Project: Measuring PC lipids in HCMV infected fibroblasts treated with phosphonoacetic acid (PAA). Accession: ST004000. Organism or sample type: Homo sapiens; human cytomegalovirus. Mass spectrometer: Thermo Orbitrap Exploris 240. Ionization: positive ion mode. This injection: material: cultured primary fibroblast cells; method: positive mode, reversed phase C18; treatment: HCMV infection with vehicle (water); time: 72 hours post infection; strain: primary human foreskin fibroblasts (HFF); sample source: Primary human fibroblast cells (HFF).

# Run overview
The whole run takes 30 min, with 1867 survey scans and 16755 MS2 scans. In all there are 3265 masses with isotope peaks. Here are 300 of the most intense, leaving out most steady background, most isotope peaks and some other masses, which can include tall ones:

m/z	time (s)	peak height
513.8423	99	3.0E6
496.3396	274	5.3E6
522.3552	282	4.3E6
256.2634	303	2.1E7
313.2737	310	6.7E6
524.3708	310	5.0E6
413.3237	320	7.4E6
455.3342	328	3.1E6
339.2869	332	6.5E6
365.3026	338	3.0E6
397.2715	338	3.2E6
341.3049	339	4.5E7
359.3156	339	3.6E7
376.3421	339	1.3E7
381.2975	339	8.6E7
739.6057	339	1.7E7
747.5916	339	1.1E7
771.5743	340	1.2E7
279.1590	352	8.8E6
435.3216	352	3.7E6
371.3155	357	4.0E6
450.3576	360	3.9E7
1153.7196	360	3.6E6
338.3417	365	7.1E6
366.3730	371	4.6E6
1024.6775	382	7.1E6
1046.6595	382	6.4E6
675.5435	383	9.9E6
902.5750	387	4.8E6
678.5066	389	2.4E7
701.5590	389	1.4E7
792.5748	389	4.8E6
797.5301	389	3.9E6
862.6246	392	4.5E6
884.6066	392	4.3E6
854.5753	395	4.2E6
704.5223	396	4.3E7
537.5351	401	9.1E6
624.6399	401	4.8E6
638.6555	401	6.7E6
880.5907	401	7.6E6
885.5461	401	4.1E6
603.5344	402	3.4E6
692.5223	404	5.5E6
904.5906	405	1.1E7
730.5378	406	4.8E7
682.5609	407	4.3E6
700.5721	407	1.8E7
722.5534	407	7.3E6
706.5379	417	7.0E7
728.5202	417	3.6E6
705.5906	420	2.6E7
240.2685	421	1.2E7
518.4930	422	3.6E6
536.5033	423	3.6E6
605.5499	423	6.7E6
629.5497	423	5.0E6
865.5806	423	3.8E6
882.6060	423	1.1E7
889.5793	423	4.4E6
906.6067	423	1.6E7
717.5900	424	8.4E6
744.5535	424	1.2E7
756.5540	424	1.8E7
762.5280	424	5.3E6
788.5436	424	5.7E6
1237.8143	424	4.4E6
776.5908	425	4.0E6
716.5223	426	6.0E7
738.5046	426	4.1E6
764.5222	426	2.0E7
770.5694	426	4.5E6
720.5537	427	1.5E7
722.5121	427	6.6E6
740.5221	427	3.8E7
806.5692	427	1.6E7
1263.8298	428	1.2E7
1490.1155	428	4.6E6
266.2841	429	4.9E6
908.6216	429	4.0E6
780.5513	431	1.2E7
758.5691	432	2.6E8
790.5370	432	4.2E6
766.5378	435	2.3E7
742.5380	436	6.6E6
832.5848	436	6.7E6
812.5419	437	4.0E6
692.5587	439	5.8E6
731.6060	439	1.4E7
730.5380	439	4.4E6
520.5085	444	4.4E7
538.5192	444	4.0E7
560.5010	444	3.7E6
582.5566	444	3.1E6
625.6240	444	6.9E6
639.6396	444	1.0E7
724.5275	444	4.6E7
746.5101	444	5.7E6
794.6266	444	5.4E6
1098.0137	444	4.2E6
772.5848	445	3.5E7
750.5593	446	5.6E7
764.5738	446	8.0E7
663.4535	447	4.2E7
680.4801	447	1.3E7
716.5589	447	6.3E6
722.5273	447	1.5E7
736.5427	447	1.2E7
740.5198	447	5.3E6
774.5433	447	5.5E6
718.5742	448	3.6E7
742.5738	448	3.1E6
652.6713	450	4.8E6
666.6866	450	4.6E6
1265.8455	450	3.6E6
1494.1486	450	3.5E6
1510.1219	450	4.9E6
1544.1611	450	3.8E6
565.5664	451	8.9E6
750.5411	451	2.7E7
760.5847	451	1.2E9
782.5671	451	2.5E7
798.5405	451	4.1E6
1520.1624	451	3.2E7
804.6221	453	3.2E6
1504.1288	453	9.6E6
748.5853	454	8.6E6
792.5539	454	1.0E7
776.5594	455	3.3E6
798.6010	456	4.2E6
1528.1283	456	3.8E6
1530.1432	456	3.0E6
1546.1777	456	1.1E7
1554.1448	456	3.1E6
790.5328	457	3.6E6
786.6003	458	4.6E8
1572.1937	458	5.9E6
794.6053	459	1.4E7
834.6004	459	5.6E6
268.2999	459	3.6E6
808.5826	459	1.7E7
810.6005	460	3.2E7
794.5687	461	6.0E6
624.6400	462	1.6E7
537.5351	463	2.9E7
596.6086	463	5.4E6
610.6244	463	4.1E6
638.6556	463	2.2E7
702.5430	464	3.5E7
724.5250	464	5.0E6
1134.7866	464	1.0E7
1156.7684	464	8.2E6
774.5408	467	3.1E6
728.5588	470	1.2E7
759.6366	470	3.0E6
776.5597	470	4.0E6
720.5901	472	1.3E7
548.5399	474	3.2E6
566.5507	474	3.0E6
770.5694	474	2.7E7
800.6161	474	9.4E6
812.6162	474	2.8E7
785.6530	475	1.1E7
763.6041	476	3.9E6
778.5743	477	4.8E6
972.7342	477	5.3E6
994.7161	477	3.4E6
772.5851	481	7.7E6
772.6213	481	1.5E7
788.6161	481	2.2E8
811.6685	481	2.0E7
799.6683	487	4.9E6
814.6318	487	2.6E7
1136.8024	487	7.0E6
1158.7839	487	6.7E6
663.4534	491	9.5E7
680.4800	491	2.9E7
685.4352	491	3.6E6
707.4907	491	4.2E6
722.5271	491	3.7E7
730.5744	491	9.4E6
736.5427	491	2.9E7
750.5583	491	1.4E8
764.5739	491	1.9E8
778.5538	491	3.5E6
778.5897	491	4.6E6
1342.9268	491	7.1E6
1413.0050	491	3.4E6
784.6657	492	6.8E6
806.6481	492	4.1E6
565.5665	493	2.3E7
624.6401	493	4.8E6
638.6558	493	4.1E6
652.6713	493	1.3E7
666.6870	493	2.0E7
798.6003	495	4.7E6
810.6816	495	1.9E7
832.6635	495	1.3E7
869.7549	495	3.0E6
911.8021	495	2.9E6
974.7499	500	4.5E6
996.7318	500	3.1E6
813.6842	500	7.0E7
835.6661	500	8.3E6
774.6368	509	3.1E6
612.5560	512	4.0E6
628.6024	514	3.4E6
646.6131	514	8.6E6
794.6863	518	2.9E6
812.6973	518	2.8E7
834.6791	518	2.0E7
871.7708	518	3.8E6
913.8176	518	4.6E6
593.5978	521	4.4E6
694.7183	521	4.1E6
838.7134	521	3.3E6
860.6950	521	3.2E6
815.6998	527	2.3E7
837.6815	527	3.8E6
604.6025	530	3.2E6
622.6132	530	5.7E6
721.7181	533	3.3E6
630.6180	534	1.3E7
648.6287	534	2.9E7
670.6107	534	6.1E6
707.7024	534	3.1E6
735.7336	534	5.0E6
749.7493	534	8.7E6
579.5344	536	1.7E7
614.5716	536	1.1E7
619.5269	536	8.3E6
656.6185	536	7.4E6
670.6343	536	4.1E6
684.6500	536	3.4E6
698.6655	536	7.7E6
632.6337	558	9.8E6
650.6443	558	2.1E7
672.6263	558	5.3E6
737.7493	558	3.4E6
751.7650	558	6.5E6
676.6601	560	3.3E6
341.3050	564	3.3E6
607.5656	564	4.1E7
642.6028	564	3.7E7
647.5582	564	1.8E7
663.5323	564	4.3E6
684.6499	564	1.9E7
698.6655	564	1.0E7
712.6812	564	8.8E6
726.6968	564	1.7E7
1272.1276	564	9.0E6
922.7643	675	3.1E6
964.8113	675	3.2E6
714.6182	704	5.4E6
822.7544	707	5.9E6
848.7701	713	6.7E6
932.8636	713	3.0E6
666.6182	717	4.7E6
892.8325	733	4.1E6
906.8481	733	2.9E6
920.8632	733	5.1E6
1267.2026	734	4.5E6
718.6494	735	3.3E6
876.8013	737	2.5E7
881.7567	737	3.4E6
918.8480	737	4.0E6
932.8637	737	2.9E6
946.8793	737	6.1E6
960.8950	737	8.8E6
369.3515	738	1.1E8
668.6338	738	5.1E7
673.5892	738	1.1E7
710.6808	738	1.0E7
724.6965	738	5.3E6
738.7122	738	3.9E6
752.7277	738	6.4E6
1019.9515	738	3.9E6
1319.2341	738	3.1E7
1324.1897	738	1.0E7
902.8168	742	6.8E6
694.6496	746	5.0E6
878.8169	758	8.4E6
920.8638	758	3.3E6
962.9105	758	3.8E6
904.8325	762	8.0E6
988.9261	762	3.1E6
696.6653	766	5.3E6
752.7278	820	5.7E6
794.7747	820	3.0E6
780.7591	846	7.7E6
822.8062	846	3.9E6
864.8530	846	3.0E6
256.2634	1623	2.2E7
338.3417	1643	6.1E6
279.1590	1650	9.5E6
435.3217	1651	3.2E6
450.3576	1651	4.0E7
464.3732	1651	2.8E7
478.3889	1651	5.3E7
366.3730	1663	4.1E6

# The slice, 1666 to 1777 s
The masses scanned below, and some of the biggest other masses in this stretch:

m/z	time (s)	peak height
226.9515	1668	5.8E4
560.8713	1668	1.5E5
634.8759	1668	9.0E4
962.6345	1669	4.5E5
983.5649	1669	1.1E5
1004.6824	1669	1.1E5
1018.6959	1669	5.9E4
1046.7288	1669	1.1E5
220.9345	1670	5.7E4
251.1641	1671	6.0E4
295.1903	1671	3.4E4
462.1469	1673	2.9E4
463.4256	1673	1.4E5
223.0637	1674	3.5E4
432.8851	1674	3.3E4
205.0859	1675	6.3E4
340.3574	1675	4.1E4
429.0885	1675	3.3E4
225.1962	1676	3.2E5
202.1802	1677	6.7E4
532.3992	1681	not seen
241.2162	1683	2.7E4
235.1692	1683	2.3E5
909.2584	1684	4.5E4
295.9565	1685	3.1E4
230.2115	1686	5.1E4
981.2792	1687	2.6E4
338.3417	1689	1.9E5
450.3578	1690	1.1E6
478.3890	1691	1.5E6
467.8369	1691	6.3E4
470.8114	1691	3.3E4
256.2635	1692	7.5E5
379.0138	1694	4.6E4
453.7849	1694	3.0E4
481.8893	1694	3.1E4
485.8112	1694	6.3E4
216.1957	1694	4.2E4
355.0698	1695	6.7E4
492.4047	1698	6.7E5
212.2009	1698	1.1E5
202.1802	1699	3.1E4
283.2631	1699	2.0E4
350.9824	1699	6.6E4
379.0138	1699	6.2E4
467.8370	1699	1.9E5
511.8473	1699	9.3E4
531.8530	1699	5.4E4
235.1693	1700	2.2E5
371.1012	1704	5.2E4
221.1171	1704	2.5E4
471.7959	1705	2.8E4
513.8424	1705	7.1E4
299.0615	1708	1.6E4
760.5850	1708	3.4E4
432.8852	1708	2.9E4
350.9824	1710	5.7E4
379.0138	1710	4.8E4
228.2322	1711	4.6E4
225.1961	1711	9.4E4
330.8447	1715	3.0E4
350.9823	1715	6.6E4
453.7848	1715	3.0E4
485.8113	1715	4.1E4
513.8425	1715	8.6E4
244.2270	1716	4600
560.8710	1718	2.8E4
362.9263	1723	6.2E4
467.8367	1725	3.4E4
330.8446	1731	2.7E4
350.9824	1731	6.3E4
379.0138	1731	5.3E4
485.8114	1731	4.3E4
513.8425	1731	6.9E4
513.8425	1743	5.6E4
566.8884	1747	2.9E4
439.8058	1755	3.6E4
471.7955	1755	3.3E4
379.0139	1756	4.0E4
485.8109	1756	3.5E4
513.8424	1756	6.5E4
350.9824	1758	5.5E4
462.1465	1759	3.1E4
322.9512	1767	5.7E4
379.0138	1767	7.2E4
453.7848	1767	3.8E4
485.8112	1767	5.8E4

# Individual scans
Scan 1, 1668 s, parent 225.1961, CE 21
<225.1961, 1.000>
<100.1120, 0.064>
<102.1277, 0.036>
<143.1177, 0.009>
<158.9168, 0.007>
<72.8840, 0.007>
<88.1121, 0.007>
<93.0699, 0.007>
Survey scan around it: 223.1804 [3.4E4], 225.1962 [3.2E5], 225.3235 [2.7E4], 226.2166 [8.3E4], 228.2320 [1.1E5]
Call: [M+H]+ of C13H24N2O: Dicyclohexylurea, O=C(NC1CCCCC1)NC1CCCCC1.
Chance of each structure for C13H24N2O [M+H]+:
Dicyclohexylurea, O=C(NC1CCCCC1)NC1CCCCC1, p=91%
other, p=9%

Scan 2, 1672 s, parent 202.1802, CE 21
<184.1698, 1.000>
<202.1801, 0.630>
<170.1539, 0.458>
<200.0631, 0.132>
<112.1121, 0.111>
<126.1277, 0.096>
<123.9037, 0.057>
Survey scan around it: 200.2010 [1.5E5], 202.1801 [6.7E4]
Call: Ion C11H24NO2+, likely [M+H]+ of C11H23NO2; structure open.
Chance of each structure for C11H23NO2 [M+H]+:
11-aminoundecanoicacid, NCCCCCCCCCCC(=O)O, p=11%
other, p=89%

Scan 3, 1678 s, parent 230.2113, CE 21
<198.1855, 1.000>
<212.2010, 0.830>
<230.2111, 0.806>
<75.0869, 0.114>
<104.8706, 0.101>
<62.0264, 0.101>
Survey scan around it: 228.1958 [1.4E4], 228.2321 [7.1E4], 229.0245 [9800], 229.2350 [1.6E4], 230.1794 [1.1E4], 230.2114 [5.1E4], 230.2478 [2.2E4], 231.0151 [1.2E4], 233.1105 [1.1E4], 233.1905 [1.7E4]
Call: Fragment formulas: 212.2010 C13H26NO+, 198.1855 C12H24NO+. Ion C13H28NO2+, likely [M+H]+ of C13H27NO2; structure open.

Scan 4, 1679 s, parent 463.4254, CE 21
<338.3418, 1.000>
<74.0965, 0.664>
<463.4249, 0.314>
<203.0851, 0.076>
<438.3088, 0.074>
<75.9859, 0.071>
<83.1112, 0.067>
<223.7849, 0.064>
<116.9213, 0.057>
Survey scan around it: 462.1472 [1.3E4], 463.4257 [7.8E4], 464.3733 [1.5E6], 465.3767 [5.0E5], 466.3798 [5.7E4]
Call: Ion formula C29H55N2O2+; adduct and structure open.

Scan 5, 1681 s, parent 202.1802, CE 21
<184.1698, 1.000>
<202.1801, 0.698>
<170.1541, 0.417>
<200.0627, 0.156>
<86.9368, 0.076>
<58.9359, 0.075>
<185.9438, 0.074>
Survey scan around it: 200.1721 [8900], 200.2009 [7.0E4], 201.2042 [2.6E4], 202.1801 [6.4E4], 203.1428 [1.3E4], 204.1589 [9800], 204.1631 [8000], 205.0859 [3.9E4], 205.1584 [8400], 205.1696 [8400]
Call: Ion C11H24NO2+, likely [M+H]+ of C11H23NO2; structure open.
Chance of each structure for C11H23NO2 [M+H]+:
11-aminoundecanoicacid, NCCCCCCCCCCC(=O)O, p=11%
other, p=89%

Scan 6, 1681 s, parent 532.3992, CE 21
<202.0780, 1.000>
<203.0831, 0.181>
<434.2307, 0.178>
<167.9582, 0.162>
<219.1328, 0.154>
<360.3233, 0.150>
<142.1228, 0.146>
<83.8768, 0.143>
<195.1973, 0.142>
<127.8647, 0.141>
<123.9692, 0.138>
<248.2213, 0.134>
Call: Tentative formulas, best first: C32H54NO5+ 0.24.

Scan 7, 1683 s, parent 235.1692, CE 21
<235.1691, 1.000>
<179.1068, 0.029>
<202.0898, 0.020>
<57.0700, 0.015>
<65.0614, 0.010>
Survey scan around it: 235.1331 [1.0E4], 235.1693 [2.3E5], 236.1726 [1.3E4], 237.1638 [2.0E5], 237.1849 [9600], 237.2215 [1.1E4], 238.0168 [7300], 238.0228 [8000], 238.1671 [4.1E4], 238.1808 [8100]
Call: Ion formula C15H23O2+; adduct and structure open.
Chance of each structure for C15H22O2 [M+H]+:
3,5-Di-tert-butylsalicylaldehyde, CC(C)(C)c1cc(C=O)c(O)c(C(C)(C)C)c1, p=23%
3,5-Ditert-butyl-4-hydroxybenzaldehyde, CC(C)(C)c1cc(C=O)cc(C(C)(C)C)c1O, p=10%
butan-2-yl 4-tert-butylbenzoate, CCC(C)OC(=O)c1ccc(C(C)(C)C)cc1, p=3%
other, p=64%

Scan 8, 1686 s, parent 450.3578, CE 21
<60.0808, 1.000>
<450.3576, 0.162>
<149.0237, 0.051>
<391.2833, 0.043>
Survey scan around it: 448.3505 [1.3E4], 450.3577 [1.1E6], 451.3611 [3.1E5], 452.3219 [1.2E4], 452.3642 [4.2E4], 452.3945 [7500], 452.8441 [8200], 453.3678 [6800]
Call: Ion formula C27H48NO4+; adduct and structure open.

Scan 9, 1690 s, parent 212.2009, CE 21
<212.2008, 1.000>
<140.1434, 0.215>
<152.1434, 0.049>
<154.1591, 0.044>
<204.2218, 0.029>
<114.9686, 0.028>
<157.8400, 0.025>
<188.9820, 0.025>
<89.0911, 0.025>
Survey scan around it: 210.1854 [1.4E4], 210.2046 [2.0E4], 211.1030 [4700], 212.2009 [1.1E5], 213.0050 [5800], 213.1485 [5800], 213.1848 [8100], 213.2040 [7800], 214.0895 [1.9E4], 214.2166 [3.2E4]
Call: Ion formula C13H26NO+; adduct and structure open.

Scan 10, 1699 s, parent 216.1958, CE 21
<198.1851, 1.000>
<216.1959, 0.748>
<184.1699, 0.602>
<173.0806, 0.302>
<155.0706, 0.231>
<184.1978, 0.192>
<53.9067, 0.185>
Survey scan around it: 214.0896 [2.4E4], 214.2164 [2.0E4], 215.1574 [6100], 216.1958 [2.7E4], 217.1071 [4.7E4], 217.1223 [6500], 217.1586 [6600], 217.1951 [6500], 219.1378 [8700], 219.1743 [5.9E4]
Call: Mass differences fit H2O to 198.1851, CH4O to 184.1699. Ion C12H26NO2+, likely [M+H]+ of C12H25NO2; structure open. A better scan would help confirm this.

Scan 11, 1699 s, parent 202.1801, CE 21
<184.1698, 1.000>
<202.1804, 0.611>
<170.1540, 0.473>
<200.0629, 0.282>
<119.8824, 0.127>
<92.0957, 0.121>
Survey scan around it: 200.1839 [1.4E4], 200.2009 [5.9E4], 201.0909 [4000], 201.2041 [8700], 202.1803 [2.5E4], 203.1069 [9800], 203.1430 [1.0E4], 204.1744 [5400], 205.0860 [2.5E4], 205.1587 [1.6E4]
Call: Mass differences fit H2O to 184.1698, CH4O to 170.1540. Assigned product ions: 184.1698 C11H22NO+, 170.1540 C10H20NO+. Ion C11H24NO2+, likely [M+H]+ of C11H23NO2; structure open.
Chance of each structure for C11H23NO2 [M+H]+:
11-aminoundecanoicacid, NCCCCCCCCCCC(=O)O, p=30%
other, p=70%

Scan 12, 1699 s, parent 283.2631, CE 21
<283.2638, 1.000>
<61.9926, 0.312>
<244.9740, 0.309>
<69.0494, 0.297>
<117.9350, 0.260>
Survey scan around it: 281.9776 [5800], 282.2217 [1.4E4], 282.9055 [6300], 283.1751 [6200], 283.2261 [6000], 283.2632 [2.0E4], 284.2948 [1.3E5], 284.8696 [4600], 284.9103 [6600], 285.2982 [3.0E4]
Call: Tentative composition C18H35O2+.

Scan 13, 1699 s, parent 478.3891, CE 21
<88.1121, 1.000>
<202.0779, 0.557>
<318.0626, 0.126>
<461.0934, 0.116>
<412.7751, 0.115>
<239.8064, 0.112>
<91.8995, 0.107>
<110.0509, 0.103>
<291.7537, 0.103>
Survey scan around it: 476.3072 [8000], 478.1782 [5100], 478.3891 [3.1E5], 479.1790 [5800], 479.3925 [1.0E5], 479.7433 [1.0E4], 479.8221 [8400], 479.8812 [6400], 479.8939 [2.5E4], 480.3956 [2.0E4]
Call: Tentative composition C29H52NO4+.

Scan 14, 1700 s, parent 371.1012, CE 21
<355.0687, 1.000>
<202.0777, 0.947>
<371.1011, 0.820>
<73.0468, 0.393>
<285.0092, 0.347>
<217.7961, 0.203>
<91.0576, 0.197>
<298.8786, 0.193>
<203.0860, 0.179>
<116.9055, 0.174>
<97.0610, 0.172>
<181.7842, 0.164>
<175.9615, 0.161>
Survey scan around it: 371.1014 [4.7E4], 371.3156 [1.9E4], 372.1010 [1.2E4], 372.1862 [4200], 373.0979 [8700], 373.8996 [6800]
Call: Reads as siloxane background ion. A better scan would help confirm this.

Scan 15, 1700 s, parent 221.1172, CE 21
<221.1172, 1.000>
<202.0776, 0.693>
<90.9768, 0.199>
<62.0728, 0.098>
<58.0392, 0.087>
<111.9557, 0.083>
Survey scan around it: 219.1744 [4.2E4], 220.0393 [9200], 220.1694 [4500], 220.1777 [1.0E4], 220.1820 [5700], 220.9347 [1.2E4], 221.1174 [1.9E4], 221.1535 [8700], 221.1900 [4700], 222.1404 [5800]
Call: Tentative composition C13H17O3+. Possibly formed in the source. The spectrum may be mixed.

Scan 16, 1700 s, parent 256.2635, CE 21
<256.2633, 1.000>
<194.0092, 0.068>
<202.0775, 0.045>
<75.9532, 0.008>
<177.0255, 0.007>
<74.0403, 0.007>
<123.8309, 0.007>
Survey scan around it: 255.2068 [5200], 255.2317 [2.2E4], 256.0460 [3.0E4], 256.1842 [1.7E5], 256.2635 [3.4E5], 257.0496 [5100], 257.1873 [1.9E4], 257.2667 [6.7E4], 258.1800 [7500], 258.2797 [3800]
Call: Tentative composition C16H34NO+. Possibly formed in the source.

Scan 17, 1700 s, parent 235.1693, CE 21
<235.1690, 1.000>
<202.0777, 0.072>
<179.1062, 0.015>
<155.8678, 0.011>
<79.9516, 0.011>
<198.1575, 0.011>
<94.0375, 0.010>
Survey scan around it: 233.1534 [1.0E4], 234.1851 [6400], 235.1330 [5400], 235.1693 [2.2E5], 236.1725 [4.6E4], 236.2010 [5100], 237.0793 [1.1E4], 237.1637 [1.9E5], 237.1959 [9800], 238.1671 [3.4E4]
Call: Mass differences fit C4H8 to 179.1062. Tentative composition C15H23O2+. A better scan would help confirm this.

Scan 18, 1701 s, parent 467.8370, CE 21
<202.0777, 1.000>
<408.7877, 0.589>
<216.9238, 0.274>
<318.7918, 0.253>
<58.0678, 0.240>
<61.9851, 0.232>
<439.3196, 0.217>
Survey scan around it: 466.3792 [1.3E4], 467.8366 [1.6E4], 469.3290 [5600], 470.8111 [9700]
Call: Reads as inorganic or metal-containing ion. A better scan would help confirm this.

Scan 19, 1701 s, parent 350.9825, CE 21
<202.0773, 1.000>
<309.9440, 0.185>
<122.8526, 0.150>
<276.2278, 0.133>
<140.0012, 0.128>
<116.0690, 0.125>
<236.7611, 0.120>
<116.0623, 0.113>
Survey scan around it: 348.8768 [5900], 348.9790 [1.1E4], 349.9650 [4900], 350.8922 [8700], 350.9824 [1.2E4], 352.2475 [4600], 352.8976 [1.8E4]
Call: Reads as inorganic or metal-containing ion. A better scan would help confirm this.

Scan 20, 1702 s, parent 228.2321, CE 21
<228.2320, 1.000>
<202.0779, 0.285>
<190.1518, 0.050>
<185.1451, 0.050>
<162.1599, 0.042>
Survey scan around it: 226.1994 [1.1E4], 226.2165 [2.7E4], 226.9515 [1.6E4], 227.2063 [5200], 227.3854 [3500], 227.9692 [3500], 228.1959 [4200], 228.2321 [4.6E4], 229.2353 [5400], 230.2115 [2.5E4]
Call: Tentative composition C14H30NO+. A better scan would help confirm this.

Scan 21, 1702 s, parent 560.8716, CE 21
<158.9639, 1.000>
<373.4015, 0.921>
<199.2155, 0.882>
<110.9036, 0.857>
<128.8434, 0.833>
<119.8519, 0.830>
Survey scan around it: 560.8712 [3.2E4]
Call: Reads as inorganic or metal-containing ion.

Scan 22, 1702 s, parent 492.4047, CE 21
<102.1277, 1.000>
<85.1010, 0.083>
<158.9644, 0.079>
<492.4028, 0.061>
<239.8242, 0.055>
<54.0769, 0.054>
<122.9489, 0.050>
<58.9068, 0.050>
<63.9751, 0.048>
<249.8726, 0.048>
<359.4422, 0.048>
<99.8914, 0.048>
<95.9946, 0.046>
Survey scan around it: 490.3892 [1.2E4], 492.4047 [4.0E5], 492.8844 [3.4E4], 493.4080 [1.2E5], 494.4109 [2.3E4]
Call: Tentatively CCCCCCNC(=O)CCC(C)C1CCC2C3C(O)CC4CC(O)CCC4(C)C3CC(O)C12C or a related isomer (C30H53NO4, [M+H]+). A better scan would help confirm this.
Chance of each structure for C30H53NO4 [M+H]+:
CCCCCCNC(=O)CCC(C)C1CCC2C3C(O)CC4CC(O)CCC4(C)C3CC(O)C12C, p=36%
CCCCCCNC(=O)CCC(C)C1CCC2C3C(O)C(O)C4CC(O)CCC4(C)C3CCC12C (in silico), p=5%
other, p=59%

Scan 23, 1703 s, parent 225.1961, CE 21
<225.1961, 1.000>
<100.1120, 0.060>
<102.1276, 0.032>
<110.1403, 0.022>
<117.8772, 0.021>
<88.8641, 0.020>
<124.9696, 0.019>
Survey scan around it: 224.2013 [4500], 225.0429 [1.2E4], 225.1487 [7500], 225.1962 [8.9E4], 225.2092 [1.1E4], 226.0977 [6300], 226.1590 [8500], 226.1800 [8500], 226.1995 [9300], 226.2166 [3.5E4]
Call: Peaks explained: 102.1276 C6H16N+, 100.1120 C6H14N+. Tentative composition C13H25N2O+.
Chance of each structure for C13H24N2O [M+H]+:
Dicyclohexylurea, O=C(NC1CCCCC1)NC1CCCCC1, p=11%
other, p=89%

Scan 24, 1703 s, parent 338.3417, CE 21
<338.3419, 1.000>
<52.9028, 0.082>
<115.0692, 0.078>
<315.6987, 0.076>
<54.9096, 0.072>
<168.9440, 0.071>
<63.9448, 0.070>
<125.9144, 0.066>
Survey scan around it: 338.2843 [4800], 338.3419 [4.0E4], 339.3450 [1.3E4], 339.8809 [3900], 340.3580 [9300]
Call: Tentative composition C22H44NO+. A better scan would help confirm this.

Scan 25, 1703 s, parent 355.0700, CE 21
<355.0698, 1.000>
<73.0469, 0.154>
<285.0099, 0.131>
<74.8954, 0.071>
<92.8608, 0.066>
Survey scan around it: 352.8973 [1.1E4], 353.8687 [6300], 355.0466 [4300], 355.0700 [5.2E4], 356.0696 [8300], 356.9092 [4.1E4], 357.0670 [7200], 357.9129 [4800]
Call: Reads as siloxane background ion. A better scan would help confirm this.

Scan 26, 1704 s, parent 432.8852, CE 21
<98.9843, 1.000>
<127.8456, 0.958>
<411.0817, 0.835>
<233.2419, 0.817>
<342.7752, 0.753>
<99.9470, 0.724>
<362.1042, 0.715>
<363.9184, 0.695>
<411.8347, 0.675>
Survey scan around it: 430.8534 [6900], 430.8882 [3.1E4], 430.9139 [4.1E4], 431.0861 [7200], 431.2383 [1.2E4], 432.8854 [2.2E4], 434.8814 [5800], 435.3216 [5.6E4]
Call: Reads as inorganic or metal-containing ion.

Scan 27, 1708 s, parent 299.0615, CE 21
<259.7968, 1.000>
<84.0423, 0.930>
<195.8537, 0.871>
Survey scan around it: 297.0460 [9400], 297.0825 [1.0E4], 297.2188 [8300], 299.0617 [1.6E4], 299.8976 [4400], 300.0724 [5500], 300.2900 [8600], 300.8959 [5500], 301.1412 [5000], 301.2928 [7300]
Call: Tentative composition C20H12OP+. Possibly formed in the source. Much of the strong signal is not assigned to this ion.

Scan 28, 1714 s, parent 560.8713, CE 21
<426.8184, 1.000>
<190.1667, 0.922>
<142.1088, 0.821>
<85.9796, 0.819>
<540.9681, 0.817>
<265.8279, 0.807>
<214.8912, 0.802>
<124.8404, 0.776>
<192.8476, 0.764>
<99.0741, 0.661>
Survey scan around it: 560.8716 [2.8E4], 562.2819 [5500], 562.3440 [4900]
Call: Reads as inorganic or metal-containing ion.

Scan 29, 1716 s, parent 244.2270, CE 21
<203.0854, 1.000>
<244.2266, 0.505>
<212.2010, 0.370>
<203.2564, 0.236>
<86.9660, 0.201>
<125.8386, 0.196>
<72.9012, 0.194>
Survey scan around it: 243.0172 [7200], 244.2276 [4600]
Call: Mass differences fit CH4O to 212.2010. Ion formula C14H30NO2+; adduct and structure open. A better scan would help confirm this. Much of the strong signal is not assigned to this ion.

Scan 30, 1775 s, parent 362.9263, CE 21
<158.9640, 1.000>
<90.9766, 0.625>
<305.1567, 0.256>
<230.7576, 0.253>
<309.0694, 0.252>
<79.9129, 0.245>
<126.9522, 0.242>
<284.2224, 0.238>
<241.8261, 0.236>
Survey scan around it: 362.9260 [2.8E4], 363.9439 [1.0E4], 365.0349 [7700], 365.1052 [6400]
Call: Reads as salt cluster ion.

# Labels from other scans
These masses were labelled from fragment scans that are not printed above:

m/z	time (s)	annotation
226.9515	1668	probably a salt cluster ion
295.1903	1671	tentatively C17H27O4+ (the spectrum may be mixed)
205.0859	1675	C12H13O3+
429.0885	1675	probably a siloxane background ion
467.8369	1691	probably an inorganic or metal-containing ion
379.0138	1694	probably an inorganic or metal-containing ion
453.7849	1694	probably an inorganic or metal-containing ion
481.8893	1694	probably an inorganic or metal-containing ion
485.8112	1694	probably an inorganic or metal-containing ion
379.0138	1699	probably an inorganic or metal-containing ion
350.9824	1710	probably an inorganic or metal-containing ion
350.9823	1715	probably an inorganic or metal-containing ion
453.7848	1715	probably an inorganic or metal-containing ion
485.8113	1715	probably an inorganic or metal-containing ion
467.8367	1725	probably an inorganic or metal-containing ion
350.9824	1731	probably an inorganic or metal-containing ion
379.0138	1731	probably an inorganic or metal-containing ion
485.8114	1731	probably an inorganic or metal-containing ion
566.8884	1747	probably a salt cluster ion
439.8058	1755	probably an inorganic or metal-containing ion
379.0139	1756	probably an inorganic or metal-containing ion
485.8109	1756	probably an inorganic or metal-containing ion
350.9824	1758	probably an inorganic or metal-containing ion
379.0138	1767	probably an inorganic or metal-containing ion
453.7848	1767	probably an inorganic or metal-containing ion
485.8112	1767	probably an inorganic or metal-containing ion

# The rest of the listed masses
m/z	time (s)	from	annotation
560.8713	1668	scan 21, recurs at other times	probably an inorganic or metal-containing ion (perhaps background, or a peak's tail)
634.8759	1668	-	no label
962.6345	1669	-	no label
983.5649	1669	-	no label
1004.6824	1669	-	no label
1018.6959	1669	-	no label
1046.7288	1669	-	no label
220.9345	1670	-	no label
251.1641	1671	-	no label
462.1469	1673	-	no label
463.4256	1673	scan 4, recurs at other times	C29H55N2O2+ (perhaps background, or a peak's tail)
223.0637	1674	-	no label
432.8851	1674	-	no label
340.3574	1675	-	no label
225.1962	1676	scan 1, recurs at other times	Dicyclohexylurea, C13H24N2O [M+H]+, usually a lab contaminant (perhaps background, or a peak's tail)
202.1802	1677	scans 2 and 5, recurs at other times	probably C11H23NO2 [M+H]+ (perhaps background, or a peak's tail)
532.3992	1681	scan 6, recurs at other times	no label (perhaps background, or a peak's tail)
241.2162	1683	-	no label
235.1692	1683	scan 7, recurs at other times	C15H23O2+ (perhaps background, or a peak's tail)
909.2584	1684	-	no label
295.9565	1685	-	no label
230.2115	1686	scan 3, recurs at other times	probably C13H27NO2 [M+H]+ (perhaps background, or a peak's tail)
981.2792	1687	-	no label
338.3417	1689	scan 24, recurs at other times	tentatively C22H44NO+ (perhaps background, or a peak's tail)
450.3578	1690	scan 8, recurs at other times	C27H48NO4+ (perhaps background, or a peak's tail)
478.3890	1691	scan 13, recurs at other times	tentatively C29H52NO4+ (perhaps background, or a peak's tail)
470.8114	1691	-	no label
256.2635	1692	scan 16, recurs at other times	tentatively C16H34NO+ (perhaps background, or a peak's tail)
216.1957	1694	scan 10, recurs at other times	probably C12H25NO2 [M+H]+ (perhaps background, or a peak's tail)
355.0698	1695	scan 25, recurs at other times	probably a siloxane background ion (perhaps background, or a peak's tail)
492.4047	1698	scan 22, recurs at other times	tentatively CCCCCCNC(=O)CCC(C)C1CCC2C3C(O)CC4CC(O)CCC4(C)C3CC(O)C12C or an isomer, C30H53NO4 [M+H]+ (perhaps background, or a peak's tail)
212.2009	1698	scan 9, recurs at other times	C13H26NO+ (perhaps background, or a peak's tail)
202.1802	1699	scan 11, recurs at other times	probably C11H23NO2 [M+H]+ (perhaps background, or a peak's tail)
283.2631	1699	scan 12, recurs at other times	tentatively C18H35O2+ (perhaps background, or a peak's tail)
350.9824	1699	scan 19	probably an inorganic or metal-containing ion
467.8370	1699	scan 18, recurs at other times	probably an inorganic or metal-containing ion (perhaps background, or a peak's tail)
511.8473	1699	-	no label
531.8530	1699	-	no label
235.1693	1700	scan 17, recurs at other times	tentatively C15H23O2+ (perhaps background, or a peak's tail)
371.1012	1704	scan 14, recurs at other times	probably a siloxane background ion (perhaps background, or a peak's tail)
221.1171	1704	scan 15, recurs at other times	tentatively C13H17O3+ (the spectrum may be mixed) (perhaps background, or a peak's tail)
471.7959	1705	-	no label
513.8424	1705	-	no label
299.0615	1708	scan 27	tentatively C20H12OP+ (the spectrum may be mixed)
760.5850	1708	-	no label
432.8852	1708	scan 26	probably an inorganic or metal-containing ion
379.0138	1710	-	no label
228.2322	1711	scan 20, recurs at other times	tentatively C14H30NO+ (perhaps background, or a peak's tail)
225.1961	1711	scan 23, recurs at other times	tentatively C13H25N2O+ (perhaps background, or a peak's tail)
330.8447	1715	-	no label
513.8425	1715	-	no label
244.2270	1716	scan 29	probably C14H30NO2+ (the spectrum may be mixed)
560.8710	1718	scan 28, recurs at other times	probably an inorganic or metal-containing ion (perhaps background, or a peak's tail)
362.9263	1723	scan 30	probably a salt cluster ion
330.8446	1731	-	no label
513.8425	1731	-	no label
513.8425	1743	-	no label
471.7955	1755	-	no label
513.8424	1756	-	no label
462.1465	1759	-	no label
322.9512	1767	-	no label